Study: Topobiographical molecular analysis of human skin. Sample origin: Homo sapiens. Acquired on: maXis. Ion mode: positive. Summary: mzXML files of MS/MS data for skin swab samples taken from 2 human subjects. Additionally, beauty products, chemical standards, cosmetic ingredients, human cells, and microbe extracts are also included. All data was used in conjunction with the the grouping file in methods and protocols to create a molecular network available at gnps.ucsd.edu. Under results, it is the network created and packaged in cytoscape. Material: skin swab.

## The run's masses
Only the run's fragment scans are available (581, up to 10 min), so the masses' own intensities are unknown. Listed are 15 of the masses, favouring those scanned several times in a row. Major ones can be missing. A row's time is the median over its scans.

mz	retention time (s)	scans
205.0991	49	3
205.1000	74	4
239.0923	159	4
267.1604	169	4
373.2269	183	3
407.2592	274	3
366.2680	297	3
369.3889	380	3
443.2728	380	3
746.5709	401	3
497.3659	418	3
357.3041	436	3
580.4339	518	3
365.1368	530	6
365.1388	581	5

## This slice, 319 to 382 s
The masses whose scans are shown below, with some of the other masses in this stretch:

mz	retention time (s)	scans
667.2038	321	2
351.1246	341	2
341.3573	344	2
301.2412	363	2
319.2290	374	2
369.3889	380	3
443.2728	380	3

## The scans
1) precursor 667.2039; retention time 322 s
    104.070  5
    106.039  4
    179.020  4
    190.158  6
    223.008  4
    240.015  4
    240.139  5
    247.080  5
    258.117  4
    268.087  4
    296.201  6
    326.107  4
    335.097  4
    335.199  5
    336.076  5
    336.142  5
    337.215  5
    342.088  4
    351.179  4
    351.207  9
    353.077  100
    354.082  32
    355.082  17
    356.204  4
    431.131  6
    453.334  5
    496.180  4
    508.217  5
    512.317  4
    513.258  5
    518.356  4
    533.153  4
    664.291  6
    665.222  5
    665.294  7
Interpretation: Best ion formula, uncertain: C32H36NaO14+. This scan alone may not settle the call. (p = 0.73)

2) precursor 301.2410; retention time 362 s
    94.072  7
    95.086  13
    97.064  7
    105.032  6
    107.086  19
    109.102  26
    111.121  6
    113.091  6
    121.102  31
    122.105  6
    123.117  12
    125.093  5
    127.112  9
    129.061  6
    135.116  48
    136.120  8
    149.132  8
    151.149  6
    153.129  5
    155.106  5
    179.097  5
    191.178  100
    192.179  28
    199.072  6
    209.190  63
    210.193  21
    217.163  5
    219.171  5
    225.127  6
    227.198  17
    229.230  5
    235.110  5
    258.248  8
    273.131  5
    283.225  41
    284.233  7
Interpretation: Assigned ions: 283.225 C17H31O3+, 209.190 C14H25O+, 191.178 C14H23+, 135.116 C10H15+, 121.102 C9H13+, 109.102 C8H13+. Likely formula C17H32O4 ([M+H]+, ion C17H33O4+). (p = 0.81) Class: Glycerolipids.

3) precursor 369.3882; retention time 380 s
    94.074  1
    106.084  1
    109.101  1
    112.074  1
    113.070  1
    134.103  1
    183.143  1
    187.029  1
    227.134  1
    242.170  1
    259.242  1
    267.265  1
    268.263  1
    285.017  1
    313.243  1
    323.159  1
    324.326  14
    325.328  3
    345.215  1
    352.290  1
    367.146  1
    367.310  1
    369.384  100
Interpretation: Likely Stearamidopropyl dimethylamine, CCCCCCCCCCCCCCCCCC(=O)NCCCN(C)C or a close isomer (C23H48N2O, [M+H]+). (p = 0.75) Class: Fatty Acyls.

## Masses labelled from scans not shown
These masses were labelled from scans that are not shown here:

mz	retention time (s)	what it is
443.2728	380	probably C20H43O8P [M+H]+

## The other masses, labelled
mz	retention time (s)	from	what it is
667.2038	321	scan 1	tentatively C32H36NaO14+
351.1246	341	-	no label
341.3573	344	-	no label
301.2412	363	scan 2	probably C17H32O4 [M+H]+
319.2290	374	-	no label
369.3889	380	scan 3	likely Stearamidopropyl dimethylamine or an isomer, C23H48N2O [M+H]+, usually a lab contaminant